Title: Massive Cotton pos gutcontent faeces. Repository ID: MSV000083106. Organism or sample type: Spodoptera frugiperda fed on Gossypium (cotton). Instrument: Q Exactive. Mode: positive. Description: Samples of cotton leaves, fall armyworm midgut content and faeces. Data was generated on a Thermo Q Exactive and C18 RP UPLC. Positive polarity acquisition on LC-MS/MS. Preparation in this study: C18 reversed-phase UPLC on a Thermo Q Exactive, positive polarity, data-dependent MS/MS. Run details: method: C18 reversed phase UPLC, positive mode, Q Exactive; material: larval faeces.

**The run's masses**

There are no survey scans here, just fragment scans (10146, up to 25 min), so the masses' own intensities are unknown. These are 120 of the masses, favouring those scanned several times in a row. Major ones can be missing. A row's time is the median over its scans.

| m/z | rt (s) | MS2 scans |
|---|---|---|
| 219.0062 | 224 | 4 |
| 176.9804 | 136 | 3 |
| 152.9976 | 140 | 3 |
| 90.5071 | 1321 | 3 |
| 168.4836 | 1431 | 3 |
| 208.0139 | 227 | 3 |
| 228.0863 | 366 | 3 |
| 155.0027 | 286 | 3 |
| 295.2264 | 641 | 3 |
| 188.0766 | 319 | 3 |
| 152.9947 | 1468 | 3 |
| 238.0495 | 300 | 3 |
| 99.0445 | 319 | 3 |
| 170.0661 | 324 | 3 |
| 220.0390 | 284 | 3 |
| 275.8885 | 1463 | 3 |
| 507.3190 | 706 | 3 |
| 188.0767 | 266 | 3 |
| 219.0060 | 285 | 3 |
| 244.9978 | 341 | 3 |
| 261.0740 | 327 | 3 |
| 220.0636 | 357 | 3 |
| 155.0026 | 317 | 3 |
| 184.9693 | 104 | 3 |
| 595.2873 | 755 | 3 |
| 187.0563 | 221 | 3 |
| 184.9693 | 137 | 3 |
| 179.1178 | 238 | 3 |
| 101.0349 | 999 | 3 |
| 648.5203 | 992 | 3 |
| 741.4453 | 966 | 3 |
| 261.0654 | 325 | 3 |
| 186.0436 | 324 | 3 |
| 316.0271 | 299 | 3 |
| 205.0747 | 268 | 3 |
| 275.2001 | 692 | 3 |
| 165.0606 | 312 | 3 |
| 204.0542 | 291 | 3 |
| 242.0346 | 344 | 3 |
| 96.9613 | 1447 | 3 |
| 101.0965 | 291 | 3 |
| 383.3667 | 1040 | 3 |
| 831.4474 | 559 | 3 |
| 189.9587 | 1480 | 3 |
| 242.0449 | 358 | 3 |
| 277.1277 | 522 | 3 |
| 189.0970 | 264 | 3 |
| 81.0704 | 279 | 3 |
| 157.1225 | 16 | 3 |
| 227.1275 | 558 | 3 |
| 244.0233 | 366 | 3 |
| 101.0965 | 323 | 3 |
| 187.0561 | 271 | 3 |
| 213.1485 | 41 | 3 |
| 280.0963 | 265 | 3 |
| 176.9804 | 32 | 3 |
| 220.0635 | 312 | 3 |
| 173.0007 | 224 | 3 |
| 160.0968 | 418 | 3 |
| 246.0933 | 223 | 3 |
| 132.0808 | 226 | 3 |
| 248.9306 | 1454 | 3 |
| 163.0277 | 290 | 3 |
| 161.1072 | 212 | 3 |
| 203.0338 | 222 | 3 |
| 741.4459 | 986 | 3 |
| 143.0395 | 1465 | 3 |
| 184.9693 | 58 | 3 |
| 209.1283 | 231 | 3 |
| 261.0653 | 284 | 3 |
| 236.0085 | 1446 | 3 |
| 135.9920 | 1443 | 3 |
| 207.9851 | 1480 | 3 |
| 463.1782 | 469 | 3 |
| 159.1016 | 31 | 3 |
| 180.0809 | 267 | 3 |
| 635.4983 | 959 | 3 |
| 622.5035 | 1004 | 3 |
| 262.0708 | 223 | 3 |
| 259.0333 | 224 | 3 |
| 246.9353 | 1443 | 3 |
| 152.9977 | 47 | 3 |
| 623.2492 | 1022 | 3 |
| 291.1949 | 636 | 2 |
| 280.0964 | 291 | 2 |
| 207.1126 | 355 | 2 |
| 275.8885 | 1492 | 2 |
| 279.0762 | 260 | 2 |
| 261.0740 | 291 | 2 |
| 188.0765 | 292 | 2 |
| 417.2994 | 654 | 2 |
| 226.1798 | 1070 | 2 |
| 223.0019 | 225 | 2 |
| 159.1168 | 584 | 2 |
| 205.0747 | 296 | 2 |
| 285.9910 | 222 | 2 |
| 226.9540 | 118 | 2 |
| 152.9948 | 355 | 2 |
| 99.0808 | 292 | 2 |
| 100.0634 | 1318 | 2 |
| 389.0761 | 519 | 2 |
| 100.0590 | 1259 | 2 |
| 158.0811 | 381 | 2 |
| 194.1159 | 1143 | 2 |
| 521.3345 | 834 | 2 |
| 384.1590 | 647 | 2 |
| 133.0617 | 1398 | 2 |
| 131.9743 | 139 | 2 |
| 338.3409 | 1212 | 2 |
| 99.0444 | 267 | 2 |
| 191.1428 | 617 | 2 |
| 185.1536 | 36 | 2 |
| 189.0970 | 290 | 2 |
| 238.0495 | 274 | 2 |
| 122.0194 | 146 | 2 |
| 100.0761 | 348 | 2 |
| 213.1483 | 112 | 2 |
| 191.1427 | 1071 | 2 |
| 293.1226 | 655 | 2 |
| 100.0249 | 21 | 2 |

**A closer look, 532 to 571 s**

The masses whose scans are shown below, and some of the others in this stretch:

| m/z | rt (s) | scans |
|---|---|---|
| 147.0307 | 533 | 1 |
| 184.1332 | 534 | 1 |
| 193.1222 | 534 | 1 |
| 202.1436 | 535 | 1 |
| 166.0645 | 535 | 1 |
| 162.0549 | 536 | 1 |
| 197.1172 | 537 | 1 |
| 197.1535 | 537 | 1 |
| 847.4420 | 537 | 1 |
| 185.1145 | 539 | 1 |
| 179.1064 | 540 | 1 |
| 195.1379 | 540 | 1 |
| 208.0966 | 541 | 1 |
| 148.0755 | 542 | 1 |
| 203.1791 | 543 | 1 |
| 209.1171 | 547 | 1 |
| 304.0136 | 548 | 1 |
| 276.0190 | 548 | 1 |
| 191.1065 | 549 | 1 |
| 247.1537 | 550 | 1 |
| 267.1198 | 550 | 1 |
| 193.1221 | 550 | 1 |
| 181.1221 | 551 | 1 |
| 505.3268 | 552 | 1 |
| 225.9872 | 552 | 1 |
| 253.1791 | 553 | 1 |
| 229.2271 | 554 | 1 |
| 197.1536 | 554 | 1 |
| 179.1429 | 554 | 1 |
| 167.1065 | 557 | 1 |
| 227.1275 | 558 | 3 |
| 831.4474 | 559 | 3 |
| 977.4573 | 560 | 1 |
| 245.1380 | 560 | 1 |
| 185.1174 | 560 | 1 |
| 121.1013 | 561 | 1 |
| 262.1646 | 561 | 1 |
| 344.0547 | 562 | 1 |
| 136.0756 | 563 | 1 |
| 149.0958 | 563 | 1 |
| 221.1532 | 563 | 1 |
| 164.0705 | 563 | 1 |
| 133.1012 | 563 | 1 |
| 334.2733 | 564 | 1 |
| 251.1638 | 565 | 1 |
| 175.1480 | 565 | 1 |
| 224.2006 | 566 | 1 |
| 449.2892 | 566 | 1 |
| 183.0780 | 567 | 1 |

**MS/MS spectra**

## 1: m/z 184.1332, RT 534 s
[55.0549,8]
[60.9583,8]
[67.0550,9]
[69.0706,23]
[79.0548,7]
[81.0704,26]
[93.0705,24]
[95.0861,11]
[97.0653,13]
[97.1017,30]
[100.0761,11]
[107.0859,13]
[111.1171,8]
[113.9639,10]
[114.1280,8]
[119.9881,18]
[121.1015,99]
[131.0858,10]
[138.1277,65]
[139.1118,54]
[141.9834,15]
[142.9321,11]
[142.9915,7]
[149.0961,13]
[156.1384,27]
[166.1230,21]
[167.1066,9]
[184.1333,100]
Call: The ion is C10H18NO2+. Confidence 1.00.
Fragment ions:
- 184.1333 = precursor
- 167.1066 = C10H15O2+ (NH3 lost)
- 166.1230 = C10H16NO+ (H2O lost)
- 156.1384 = C9H18NO+ (CO lost)
- 149.0961 = C10H13O+ (H2O + NH3 lost)
- 139.1118 = C9H15O+ (CH3NO lost)
- 138.1277 = C9H16N+ (CH2O2 lost)
- 131.0858 = C10H11+ (2 H2O + NH3 lost)
- 121.1015 = C9H13+ (CH5NO2 lost)
- 114.1280 = C7H16N+ (C3H2O2 lost)
- 111.1171 = C8H15+ (C2H3NO2 lost)
- 107.0859 = C8H11+ (C2H7NO2 lost)
- 100.0761 = C5H10NO+ (C5H8O lost)
- 97.1017 = C7H13+ (C3H5NO2 lost)
- 97.0653 = C6H9O+ (C4H9NO lost)
- 95.0861 = C7H11+ (C3H7NO2 lost)
- 93.0705 = C7H9+ (C3H9NO2 lost)
- 81.0704 = C6H9+ (C4H9NO2 lost)
- 79.0548 = C6H7+ (C4H11NO2 lost)
- 69.0706 = C5H9+ (C5H9NO2 lost)
- 67.0550 = C5H7+ (C5H11NO2 lost)
- 55.0549 = C4H7+ (C6H11NO2 lost)

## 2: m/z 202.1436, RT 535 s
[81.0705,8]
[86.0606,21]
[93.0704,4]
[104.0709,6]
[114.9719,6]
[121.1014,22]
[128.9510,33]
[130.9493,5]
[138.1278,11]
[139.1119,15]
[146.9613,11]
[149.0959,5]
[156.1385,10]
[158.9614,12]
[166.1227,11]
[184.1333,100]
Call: Likely formula C10H19NO3 ([M+H]+, ion C10H20NO3+). Confidence 0.96.
Fragment ions:
- 184.1333 = C10H18NO2+ (H2O lost)
- 166.1227 = C10H16NO+ (2 H2O lost)
- 156.1385 = C9H18NO+ (CH2O2 lost)
- 149.0959 = C10H13O+ (2 H2O + NH3 lost)
- 139.1119 = C9H15O+ (CH5NO2 lost)
- 138.1278 = C9H16N+ (CH2O2 + H2O lost)
- 121.1014 = C9H13+
- 104.0709 = C4H10NO2+ (C6H10O lost)
- 93.0704 = C7H9+
- 86.0606 = C4H8NO+ (C6H12O2 lost)
- 81.0705 = C6H9+ (C4H11NO3 lost)
Ranked candidates for C10H19NO3 [M+H]+:
- 10-amino-10-oxodecanoic acid, NC(=O)CCCCCCCCC(=O)O: 46%
- something else: 54%

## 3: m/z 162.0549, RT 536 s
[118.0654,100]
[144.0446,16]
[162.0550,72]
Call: [M+H]+, C9H7NO2, O=C(O)c1c[nH]c2ccccc12, Indole-3-carboxylic acid [level 2].
Fragment ions:
- 162.0550 = precursor
- 144.0446 = C9H6NO+ (H2O lost)
- 118.0654 = C8H8N+ (CO2 lost)

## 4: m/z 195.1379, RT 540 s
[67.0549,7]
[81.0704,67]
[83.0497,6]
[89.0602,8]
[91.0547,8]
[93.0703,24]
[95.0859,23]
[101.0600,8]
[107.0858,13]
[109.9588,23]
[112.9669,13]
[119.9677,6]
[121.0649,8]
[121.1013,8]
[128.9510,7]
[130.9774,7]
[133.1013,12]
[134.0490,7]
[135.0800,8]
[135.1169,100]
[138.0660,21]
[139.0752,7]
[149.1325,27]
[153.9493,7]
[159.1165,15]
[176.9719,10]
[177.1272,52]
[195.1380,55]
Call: Likely formula C12H18O2 ([M+H]+, ion C12H19O2+). Confidence 0.93.
Fragment ions:
- 195.1380 = precursor
- 177.1272 = C12H17O+ (H2O lost)
- 159.1165 = C12H15+ (2 H2O lost)
- 149.1325 = C11H17+ (CH2O2 lost)
- 139.0752 = C8H11O2+ (C4H8 lost)
- 135.1169 = C10H15+ (C2H4O2 lost)
- 135.0800 = C9H11O+ (C3H8O lost)
- 133.1013 = C10H13+ (C2H6O2 lost)
- 121.1013 = C9H13+ (C3H6O2 lost)
- 121.0649 = C8H9O+ (C4H10O lost)
- 107.0858 = C8H11+ (C4H8O2 lost)
- 101.0600 = C5H9O2+ (C7H10 lost)
- 95.0859 = C7H11+ (C5H8O2 lost)
- 93.0703 = C7H9+ (C5H10O2 lost)
- 91.0547 = C7H7+ (C5H12O2 lost)
- 83.0497 = C5H7O+ (C7H12O lost)
- 81.0704 = C6H9+ (C6H10O2 lost)
- 67.0549 = C5H7+ (C7H12O2 lost)

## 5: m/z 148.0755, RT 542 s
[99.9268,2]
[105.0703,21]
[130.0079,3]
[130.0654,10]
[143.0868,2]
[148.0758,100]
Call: The ion is C9H10NO+. Confidence 0.99.
Fragment ions:
- 148.0758 = precursor
- 130.0654 = C9H8N+ (H2O lost)
- 105.0703 = C8H9+ (HNCO lost)

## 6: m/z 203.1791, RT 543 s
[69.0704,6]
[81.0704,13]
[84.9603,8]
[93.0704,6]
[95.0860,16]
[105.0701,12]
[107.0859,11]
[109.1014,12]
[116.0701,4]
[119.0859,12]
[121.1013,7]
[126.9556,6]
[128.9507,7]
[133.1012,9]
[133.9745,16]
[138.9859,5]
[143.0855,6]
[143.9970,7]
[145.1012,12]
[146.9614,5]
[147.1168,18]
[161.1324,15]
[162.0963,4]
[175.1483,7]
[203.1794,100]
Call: The ion is C15H23+. Confidence 1.00.
Fragment ions:
- 203.1794 = precursor
- 175.1483 = C13H19+ (C2H4 lost)
- 161.1324 = C12H17+ (C3H6 lost)
- 147.1168 = C11H15+ (C4H8 lost)
- 145.1012 = C11H13+ (C4H10 lost)
- 133.1012 = C10H13+ (C5H10 lost)
- 121.1013 = C9H13+ (C6H10 lost)
- 119.0859 = C9H11+ (C6H12 lost)
- 109.1014 = C8H13+ (C7H10 lost)
- 107.0859 = C8H11+ (C7H12 lost)
- 105.0701 = C8H9+ (C7H14 lost)
- 95.0860 = C7H11+ (C8H12 lost)
- 93.0704 = C7H9+ (C8H14 lost)
- 81.0704 = C6H9+ (C9H14 lost)
- 69.0704 = C5H9+ (C10H14 lost)

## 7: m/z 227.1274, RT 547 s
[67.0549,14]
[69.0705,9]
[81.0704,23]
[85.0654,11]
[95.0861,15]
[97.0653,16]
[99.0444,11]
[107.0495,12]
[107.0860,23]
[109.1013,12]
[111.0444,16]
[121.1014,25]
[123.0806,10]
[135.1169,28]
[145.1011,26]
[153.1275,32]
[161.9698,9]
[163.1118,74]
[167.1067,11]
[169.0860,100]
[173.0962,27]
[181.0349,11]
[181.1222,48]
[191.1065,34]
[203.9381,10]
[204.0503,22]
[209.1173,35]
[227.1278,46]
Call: Likely formula C12H18O4 ([M+H]+, ion C12H19O4+). Confidence 0.84.
Fragment ions:
- 227.1278 = precursor
- 209.1173 = C12H17O3+ (H2O lost)
- 191.1065 = C12H15O2+ (2 H2O lost)
- 181.1222 = C11H17O2+ (CH2O2 lost)
- 173.0962 = C12H13O+ (3 H2O lost)
- 169.0860 = C9H13O3+ (C3H6O lost)
- 167.1067 = C10H15O2+ (C2H4O2 lost)
- 163.1118 = C11H15O+ (CH2O2 + H2O lost)
- 153.1275 = C10H17O+ (C2H2O3 lost)
- 145.1011 = C11H13+
- 135.1169 = C10H15+ (C2H4O4 lost)
- 123.0806 = C8H11O+ (C4H8O3 lost)
- 121.1014 = C9H13+ (C3H6O4 lost)
- 111.0444 = C6H7O2+ (C6H12O2 lost)
- 109.1013 = C8H13+ (C4H6O4 lost)
- 107.0860 = C8H11+ (C4H8O4 lost)
- 107.0495 = C7H7O+ (C5H12O3 lost)
- 99.0444 = C5H7O2+ (C7H12O2 lost)
- 97.0653 = C6H9O+ (C6H10O3 lost)
- 95.0861 = C7H11+ (C5H8O4 lost)
- 85.0654 = C5H9O+ (C7H10O3 lost)
- 81.0704 = C6H9+ (C6H10O4 lost)
- 69.0705 = C5H9+ (C7H10O4 lost)
- 67.0549 = C5H7+ (C7H12O4 lost)
Ranked candidates for C12H18O4 [M+H]+:
- bis(prop-2-enyl) hexanedioate, C=CCOC(=O)CCCCC(=O)OCC=C: 5%
- 5-[4-(5-oxooxolan-2-yl)butyl]oxolan-2-one, O=C1CCC(CCCCC2CCC(=O)O2)O1: 4%
- something else: 91%

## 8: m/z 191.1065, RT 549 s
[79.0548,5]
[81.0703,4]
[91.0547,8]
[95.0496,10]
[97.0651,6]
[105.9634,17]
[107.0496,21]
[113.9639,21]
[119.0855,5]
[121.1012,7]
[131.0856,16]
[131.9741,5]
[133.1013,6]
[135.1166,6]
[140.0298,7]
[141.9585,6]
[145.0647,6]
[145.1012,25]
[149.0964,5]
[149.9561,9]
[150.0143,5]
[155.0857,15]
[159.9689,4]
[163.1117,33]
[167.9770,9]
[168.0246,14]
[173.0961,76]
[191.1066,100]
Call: The ion is C12H15O2+. Confidence 1.00.
Fragment ions:
- 191.1066 = precursor
- 173.0961 = C12H13O+ (H2O lost)
- 163.1117 = C11H15O+ (CO lost)
- 155.0857 = C12H11+ (2 H2O lost)
- 149.0964 = C10H13O+ (C2H2O lost)
- 145.1012 = C11H13+ (CH2O2 lost)
- 145.0647 = C10H9O+ (C2H6O lost)
- 135.1166 = C10H15+ (C2O2 lost)
- 133.1013 = C10H13+ (C2H2O2 lost)
- 131.0856 = C10H11+ (C2H4O2 lost)
- 121.1012 = C9H13+ (C3H2O2 lost)
- 119.0855 = C9H11+ (C3H4O2 lost)
- 107.0496 = C7H7O+ (C5H8O lost)
- 97.0651 = C6H9O+ (C6H6O lost)
- 95.0496 = C6H7O+ (C6H8O lost)
- 91.0547 = C7H7+ (C5H8O2 lost)
- 81.0703 = C6H9+ (C6H6O2 lost)
- 79.0548 = C6H7+ (C6H8O2 lost)

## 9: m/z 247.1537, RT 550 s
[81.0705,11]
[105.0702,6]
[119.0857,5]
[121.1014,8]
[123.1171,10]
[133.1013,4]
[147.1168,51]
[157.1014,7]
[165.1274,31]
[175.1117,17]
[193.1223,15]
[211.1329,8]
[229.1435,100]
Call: Likely formula C12H22O5 ([M+H]+, ion C12H23O5+). Confidence 0.99.
Fragment ions:
- 229.1435 = C12H21O4+ (H2O lost)
- 211.1329 = C12H19O3+ (2 H2O lost)
- 193.1223 = C12H17O2+ (3 H2O lost)
- 175.1117 = C12H15O+
- 165.1274 = C11H17O+
- 157.1014 = C12H13+
- 147.1168 = C11H15+
- 133.1013 = C10H13+
- 123.1171 = C9H15+ (C3H8O5 lost)
- 121.1014 = C9H13+
- 119.0857 = C9H11+
- 105.0702 = C8H9+
- 81.0705 = C6H9+ (C6H14O5 lost)

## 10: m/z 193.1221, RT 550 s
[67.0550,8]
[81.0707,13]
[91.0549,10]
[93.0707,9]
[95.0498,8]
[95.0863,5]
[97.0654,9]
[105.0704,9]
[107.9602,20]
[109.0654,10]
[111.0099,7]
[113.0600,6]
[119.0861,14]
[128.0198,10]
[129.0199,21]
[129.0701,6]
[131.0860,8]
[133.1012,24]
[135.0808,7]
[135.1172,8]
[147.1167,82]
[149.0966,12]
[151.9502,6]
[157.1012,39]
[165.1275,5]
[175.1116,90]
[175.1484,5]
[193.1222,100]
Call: The ion is C12H17O2+. Confidence 1.00.
Fragment ions:
- 193.1222 = precursor
- 175.1116 = C12H15O+ (H2O lost)
- 165.1275 = C11H17O+ (CO lost)
- 157.1012 = C12H13+ (2 H2O lost)
- 149.0966 = C10H13O+ (C2H4O lost)
- 147.1167 = C11H15+ (CH2O2 lost)
- 135.1172 = C10H15+ (C2H2O2 lost)
- 135.0808 = C9H11O+ (C3H6O lost)
- 133.1012 = C10H13+ (C2H4O2 lost)
- 131.0860 = C10H11+ (C2H6O2 lost)
- 129.0701 = C10H9+
- 119.0861 = C9H11+ (C3H6O2 lost)
- 113.0600 = C6H9O2+ (C6H8 lost)
- 109.0654 = C7H9O+ (C5H8O lost)
- 105.0704 = C8H9+ (C4H8O2 lost)
- 97.0654 = C6H9O+ (C6H8O lost)
- 95.0863 = C7H11+ (C5H6O2 lost)
- 95.0498 = C6H7O+ (C6H10O lost)
- 93.0707 = C7H9+ (C5H8O2 lost)
- 91.0549 = C7H7+ (C5H10O2 lost)
- 81.0707 = C6H9+ (C6H8O2 lost)
- 67.0550 = C5H7+ (C7H10O2 lost)

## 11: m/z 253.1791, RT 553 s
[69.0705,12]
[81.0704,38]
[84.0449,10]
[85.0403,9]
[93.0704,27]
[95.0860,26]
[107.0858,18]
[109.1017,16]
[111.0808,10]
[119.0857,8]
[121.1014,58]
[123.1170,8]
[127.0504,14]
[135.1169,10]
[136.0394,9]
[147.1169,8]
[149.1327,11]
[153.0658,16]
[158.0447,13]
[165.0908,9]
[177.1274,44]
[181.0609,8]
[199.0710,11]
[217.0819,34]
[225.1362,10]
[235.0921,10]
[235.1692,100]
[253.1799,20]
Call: The ion is C15H25O3+. Confidence 1.00.
Fragment ions:
- 253.1799 = precursor
- 235.1692 = C15H23O2+ (H2O lost)
- 177.1274 = C12H17O+ (C3H8O2 lost)
- 165.0908 = C10H13O2+ (C5H12O lost)
- 149.1327 = C11H17+ (C4H8O3 lost)
- 147.1169 = C11H15+ (C4H10O3 lost)
- 135.1169 = C10H15+ (C5H10O3 lost)
- 123.1170 = C9H15+ (C6H10O3 lost)
- 121.1014 = C9H13+ (C6H12O3 lost)
- 119.0857 = C9H11+ (C6H14O3 lost)
- 111.0808 = C7H11O+ (C8H14O2 lost)
- 109.1017 = C8H13+ (C7H12O3 lost)
- 107.0858 = C8H11+ (C7H14O3 lost)
- 95.0860 = C7H11+ (C8H14O3 lost)
- 93.0704 = C7H9+ (C8H16O3 lost)
- 81.0704 = C6H9+ (C9H16O3 lost)
- 69.0705 = C5H9+ (C10H16O3 lost)

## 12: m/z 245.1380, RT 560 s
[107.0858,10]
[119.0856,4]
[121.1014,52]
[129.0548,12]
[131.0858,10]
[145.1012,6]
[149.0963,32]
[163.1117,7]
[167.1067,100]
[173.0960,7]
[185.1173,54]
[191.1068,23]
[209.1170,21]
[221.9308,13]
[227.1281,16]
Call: The ion is C12H21O5+. Confidence 1.00.
Fragment ions:
- 227.1281 = C12H19O4+ (H2O lost)
- 209.1170 = C12H17O3+ (2 H2O lost)
- 191.1068 = C12H15O2+ (3 H2O lost)
- 185.1173 = C10H17O3+ (C2H4O2 lost)
- 173.0960 = C12H13O+
- 167.1067 = C10H15O2+ (C2H6O3 lost)
- 163.1117 = C11H15O+
- 149.0963 = C10H13O+
- 145.1012 = C11H13+
- 131.0858 = C10H11+
- 129.0548 = C6H9O3+ (C6H12O2 lost)
- 121.1014 = C9H13+ (C3H8O5 lost)
- 119.0856 = C9H11+
- 107.0858 = C8H11+ (C4H10O5 lost)

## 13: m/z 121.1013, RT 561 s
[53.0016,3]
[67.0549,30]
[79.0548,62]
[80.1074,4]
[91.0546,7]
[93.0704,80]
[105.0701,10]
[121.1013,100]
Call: The ion is C9H13+. Confidence 1.00.
Fragment ions:
- 121.1013 = precursor
- 105.0701 = C8H9+ (CH4 lost)
- 93.0704 = C7H9+ (C2H4 lost)
- 91.0546 = C7H7+ (C2H6 lost)
- 79.0548 = C6H7+ (C3H6 lost)
- 67.0549 = C5H7+ (C4H6 lost)

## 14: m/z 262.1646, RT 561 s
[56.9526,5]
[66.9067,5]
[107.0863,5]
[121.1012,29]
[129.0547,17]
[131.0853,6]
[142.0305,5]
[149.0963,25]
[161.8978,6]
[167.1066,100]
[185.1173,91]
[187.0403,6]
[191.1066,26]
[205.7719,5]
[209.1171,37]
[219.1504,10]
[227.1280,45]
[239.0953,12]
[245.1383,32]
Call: The ion is C12H24NO5+. Confidence 1.00.
Fragment ions:
- 245.1383 = C12H21O5+ (NH3 lost)
- 227.1280 = C12H19O4+ (H2O + NH3 lost)
- 209.1171 = C12H17O3+ (2 H2O + NH3 lost)
- 191.1066 = C12H15O2+
- 185.1173 = C10H17O3+ (C2H7NO2 lost)
- 167.1066 = C10H15O2+
- 149.0963 = C10H13O+
- 131.0853 = C10H11+
- 129.0547 = C6H9O3+ (C6H15NO2 lost)
- 121.1012 = C9H13+
- 107.0863 = C8H11+

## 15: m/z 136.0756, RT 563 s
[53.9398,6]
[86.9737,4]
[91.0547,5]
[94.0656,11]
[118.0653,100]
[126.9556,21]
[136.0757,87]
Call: The ion is C8H10NO+. Confidence 1.00.
Fragment ions:
- 136.0757 = precursor
- 118.0653 = C8H8N+ (H2O lost)
- 94.0656 = C6H8N+ (C2H2O lost)
- 91.0547 = C7H7+ (CH3NO lost)

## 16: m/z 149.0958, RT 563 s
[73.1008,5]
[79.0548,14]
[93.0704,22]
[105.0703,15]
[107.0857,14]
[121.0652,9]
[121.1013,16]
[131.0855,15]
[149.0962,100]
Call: The ion is C10H13O+. Confidence 1.00.
Fragment ions:
- 149.0962 = precursor
- 131.0855 = C10H11+ (H2O lost)
- 121.1013 = C9H13+ (CO lost)
- 121.0652 = C8H9O+ (C2H4 lost)
- 107.0857 = C8H11+ (C2H2O lost)
- 105.0703 = C8H9+ (C2H4O lost)
- 93.0704 = C7H9+ (C3H4O lost)
- 79.0548 = C6H7+ (C4H6O lost)

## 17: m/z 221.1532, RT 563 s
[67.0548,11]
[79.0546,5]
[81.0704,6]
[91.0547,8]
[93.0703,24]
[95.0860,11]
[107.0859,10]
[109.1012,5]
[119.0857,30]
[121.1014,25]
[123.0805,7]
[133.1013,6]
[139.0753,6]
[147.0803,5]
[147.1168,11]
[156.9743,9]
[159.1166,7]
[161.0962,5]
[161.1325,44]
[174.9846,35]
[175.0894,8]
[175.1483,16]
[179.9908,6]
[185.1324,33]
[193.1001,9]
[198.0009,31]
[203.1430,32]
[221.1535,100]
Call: The ion is C14H21O2+. Confidence 1.00.
Fragment ions:
- 221.1535 = precursor
- 203.1430 = C14H19O+ (H2O lost)
- 185.1324 = C14H17+ (2 H2O lost)
- 175.1483 = C13H19+ (CH2O2 lost)
- 161.1325 = C12H17+ (C2H4O2 lost)
- 161.0962 = C11H13O+ (C3H8O lost)
- 159.1166 = C12H15+ (C2H6O2 lost)
- 147.1168 = C11H15+ (C3H6O2 lost)
- 147.0803 = C10H11O+ (C4H10O lost)
- 139.0753 = C8H11O2+ (C6H10 lost)
- 133.1013 = C10H13+ (C4H8O2 lost)
- 123.0805 = C8H11O+ (C6H10O lost)
- 121.1014 = C9H13+ (C5H8O2 lost)
- 119.0857 = C9H11+ (C5H10O2 lost)
- 109.1012 = C8H13+ (C6H8O2 lost)
- 107.0859 = C8H11+ (C6H10O2 lost)
- 95.0860 = C7H11+ (C7H10O2 lost)
- 93.0703 = C7H9+ (C7H12O2 lost)
- 91.0547 = C7H7+ (C7H14O2 lost)
- 81.0704 = C6H9+ (C8H12O2 lost)
- 79.0546 = C6H7+ (C8H14O2 lost)
- 67.0548 = C5H7+ (C9H14O2 lost)

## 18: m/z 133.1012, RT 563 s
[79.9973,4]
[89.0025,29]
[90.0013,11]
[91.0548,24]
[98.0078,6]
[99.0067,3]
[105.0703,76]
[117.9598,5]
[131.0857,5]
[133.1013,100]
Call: The ion is C10H13+. Confidence 1.00.
Fragment ions:
- 133.1013 = precursor
- 105.0703 = C8H9+ (C2H4 lost)
- 91.0548 = C7H7+ (C3H6 lost)

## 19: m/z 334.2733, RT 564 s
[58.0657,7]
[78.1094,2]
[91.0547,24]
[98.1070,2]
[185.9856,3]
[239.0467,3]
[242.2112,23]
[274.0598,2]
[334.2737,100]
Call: Likely formula C21H36NO2 ([M]+, ion C21H36NO2+). Confidence 0.97.
Fragment ions:
- 334.2737 = precursor
- 242.2112 = C14H28NO2+ (C7H8 lost)
- 91.0547 = C7H7+
- 58.0657 = C3H8N+
Ranked candidates for C21H36NO2 [M]+:
- C[N+](C)(CCCCCCCCCCCC(=O)O)Cc1ccccc1 (in silico): 20%
- something else: 80%

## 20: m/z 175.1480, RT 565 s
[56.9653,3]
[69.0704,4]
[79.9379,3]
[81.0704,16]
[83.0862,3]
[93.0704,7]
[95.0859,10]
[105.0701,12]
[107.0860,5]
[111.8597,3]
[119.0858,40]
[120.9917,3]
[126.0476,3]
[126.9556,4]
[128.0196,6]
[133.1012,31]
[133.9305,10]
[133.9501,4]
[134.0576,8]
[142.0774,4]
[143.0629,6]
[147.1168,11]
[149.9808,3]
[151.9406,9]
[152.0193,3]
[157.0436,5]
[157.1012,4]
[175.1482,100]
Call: The ion is C13H19+. Confidence 1.00.
Fragment ions:
- 175.1482 = precursor
- 147.1168 = C11H15+ (C2H4 lost)
- 133.1012 = C10H13+ (C3H6 lost)
- 119.0858 = C9H11+ (C4H8 lost)
- 107.0860 = C8H11+ (C5H8 lost)
- 105.0701 = C8H9+ (C5H10 lost)
- 95.0859 = C7H11+ (C6H8 lost)
- 93.0704 = C7H9+ (C6H10 lost)
- 83.0862 = C6H11+ (C7H8 lost)
- 81.0704 = C6H9+ (C7H10 lost)
- 69.0704 = C5H9+ (C8H10 lost)

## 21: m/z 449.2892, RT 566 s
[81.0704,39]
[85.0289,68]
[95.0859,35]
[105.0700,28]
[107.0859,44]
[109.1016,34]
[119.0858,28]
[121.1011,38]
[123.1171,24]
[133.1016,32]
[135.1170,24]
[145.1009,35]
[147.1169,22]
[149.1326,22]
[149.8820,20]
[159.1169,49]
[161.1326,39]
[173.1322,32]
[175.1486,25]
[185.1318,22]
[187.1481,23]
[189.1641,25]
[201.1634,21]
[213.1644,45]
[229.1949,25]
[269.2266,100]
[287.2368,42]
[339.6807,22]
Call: The ion is C26H41O6+. Confidence 0.99. Likely class: Prenol lipids.
Fragment ions:
- 287.2368 = C20H31O+ (C6H10O5 lost)
- 269.2266 = C20H29+ (C6H12O6 lost)
- 229.1949 = C17H25+
- 213.1644 = C16H21+
- 201.1634 = C15H21+
- 189.1641 = C14H21+
- 187.1481 = C14H19+
- 175.1486 = C13H19+
- 173.1322 = C13H17+
- 161.1326 = C12H17+
- 159.1169 = C12H15+
- 149.1326 = C11H17+
- 147.1169 = C11H15+
- 145.1009 = C11H13+
- 135.1170 = C10H15+
- 133.1016 = C10H13+
- 123.1171 = C9H15+
- 121.1011 = C9H13+
- 119.0858 = C9H11+
- 109.1016 = C8H13+
- 107.0859 = C8H11+
- 105.0700 = C8H9+
- 95.0859 = C7H11+
- 85.0289 = C4H5O2+
- 81.0704 = C6H9+

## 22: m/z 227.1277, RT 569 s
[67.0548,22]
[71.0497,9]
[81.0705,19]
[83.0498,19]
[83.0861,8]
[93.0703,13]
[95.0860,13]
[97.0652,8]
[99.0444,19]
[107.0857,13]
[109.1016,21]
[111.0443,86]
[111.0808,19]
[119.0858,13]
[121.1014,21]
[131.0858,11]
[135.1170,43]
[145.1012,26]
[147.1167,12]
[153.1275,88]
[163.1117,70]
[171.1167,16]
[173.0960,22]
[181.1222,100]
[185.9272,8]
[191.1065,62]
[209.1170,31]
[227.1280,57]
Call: Likely formula C12H18O4 ([M+H]+, ion C12H19O4+). Confidence 0.83.
Fragment ions:
- 227.1280 = precursor
- 209.1170 = C12H17O3+ (H2O lost)
- 191.1065 = C12H15O2+ (2 H2O lost)
- 181.1222 = C11H17O2+ (CH2O2 lost)
- 173.0960 = C12H13O+ (3 H2O lost)
- 163.1117 = C11H15O+ (CH2O2 + H2O lost)
- 153.1275 = C10H17O+ (C2H2O3 lost)
- 147.1167 = C11H15+ (CH4O4 lost)
- 145.1012 = C11H13+
- 135.1170 = C10H15+ (C2H4O4 lost)
- 131.0858 = C10H11+
- 121.1014 = C9H13+ (C3H6O4 lost)
- 119.0858 = C9H11+ (C3H8O4 lost)
- 111.0808 = C7H11O+ (C5H8O3 lost)
- 111.0443 = C6H7O2+ (C6H12O2 lost)
- 109.1016 = C8H13+ (C4H6O4 lost)
- 107.0857 = C8H11+ (C4H8O4 lost)
- 99.0444 = C5H7O2+ (C7H12O2 lost)
- 97.0652 = C6H9O+ (C6H10O3 lost)
- 95.0860 = C7H11+ (C5H8O4 lost)
- 93.0703 = C7H9+ (C5H10O4 lost)
- 83.0861 = C6H11+ (C6H8O4 lost)
- 83.0498 = C5H7O+ (C7H12O3 lost)
- 81.0705 = C6H9+ (C6H10O4 lost)
- 71.0497 = C4H7O+ (C8H12O3 lost)
- 67.0548 = C5H7+ (C7H12O4 lost)

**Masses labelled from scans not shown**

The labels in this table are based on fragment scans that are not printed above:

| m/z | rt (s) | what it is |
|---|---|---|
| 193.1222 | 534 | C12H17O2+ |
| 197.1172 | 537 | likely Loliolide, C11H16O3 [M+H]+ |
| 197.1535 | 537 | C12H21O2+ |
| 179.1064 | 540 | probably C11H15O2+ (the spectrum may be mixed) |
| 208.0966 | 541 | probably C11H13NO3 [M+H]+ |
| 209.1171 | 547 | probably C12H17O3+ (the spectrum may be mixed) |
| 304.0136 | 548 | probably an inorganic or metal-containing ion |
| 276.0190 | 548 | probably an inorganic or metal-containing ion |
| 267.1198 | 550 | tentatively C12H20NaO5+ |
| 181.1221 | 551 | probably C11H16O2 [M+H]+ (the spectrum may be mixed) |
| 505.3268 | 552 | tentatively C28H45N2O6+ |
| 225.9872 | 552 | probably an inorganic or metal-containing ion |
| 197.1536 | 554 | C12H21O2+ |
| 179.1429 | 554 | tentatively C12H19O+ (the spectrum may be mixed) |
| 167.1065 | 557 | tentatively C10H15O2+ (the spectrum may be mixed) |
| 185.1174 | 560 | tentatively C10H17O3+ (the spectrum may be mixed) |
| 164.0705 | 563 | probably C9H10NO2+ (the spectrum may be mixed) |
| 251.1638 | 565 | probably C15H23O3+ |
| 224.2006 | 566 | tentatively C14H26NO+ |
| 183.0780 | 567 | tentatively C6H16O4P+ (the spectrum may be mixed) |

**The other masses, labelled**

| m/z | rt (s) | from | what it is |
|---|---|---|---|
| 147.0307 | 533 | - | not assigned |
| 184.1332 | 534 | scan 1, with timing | probably [M+H-H2O]+ of the molecule that gives 202.1436 (C10H19NO3) |
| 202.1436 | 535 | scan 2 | probably C10H19NO3 [M+H]+ |
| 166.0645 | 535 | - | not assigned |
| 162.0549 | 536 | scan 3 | putatively Indole-3-carboxylic acid, C9H7NO2 [M+H]+ |
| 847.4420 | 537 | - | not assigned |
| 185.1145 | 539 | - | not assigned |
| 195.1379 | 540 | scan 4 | probably C12H18O2 [M+H]+ |
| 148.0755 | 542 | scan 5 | C9H10NO+ |
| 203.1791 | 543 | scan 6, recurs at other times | C15H23+ (perhaps background, or a peak's tail) |
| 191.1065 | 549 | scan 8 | C12H15O2+ |
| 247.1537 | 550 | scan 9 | probably C12H22O5 [M+H]+ |
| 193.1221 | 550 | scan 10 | C12H17O2+ |
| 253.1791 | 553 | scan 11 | C15H25O3+ |
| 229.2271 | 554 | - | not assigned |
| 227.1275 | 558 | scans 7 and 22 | probably C12H18O4 [M+H]+ |
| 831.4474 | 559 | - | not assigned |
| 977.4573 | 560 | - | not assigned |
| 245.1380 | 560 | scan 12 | C12H21O5+ |
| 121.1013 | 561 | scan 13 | C9H13+ |
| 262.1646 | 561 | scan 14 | C12H24NO5+ |
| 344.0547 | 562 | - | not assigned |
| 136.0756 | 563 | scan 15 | C8H10NO+ |
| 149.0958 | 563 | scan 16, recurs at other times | C10H13O+ (perhaps background, or a peak's tail) |
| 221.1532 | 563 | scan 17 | C14H21O2+ |
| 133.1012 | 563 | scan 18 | C10H13+ |
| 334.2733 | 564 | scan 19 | probably C21H36NO2 [M]+ |
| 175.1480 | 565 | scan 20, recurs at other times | C13H19+ (perhaps background, or a peak's tail) |
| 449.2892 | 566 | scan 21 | C26H41O6+ |

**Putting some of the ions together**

- At 535 s, 2 masses probably come from one molecule, C10H19NO3: 202.1436 [M+H]+ and 184.1332 [M+H-H2O]+.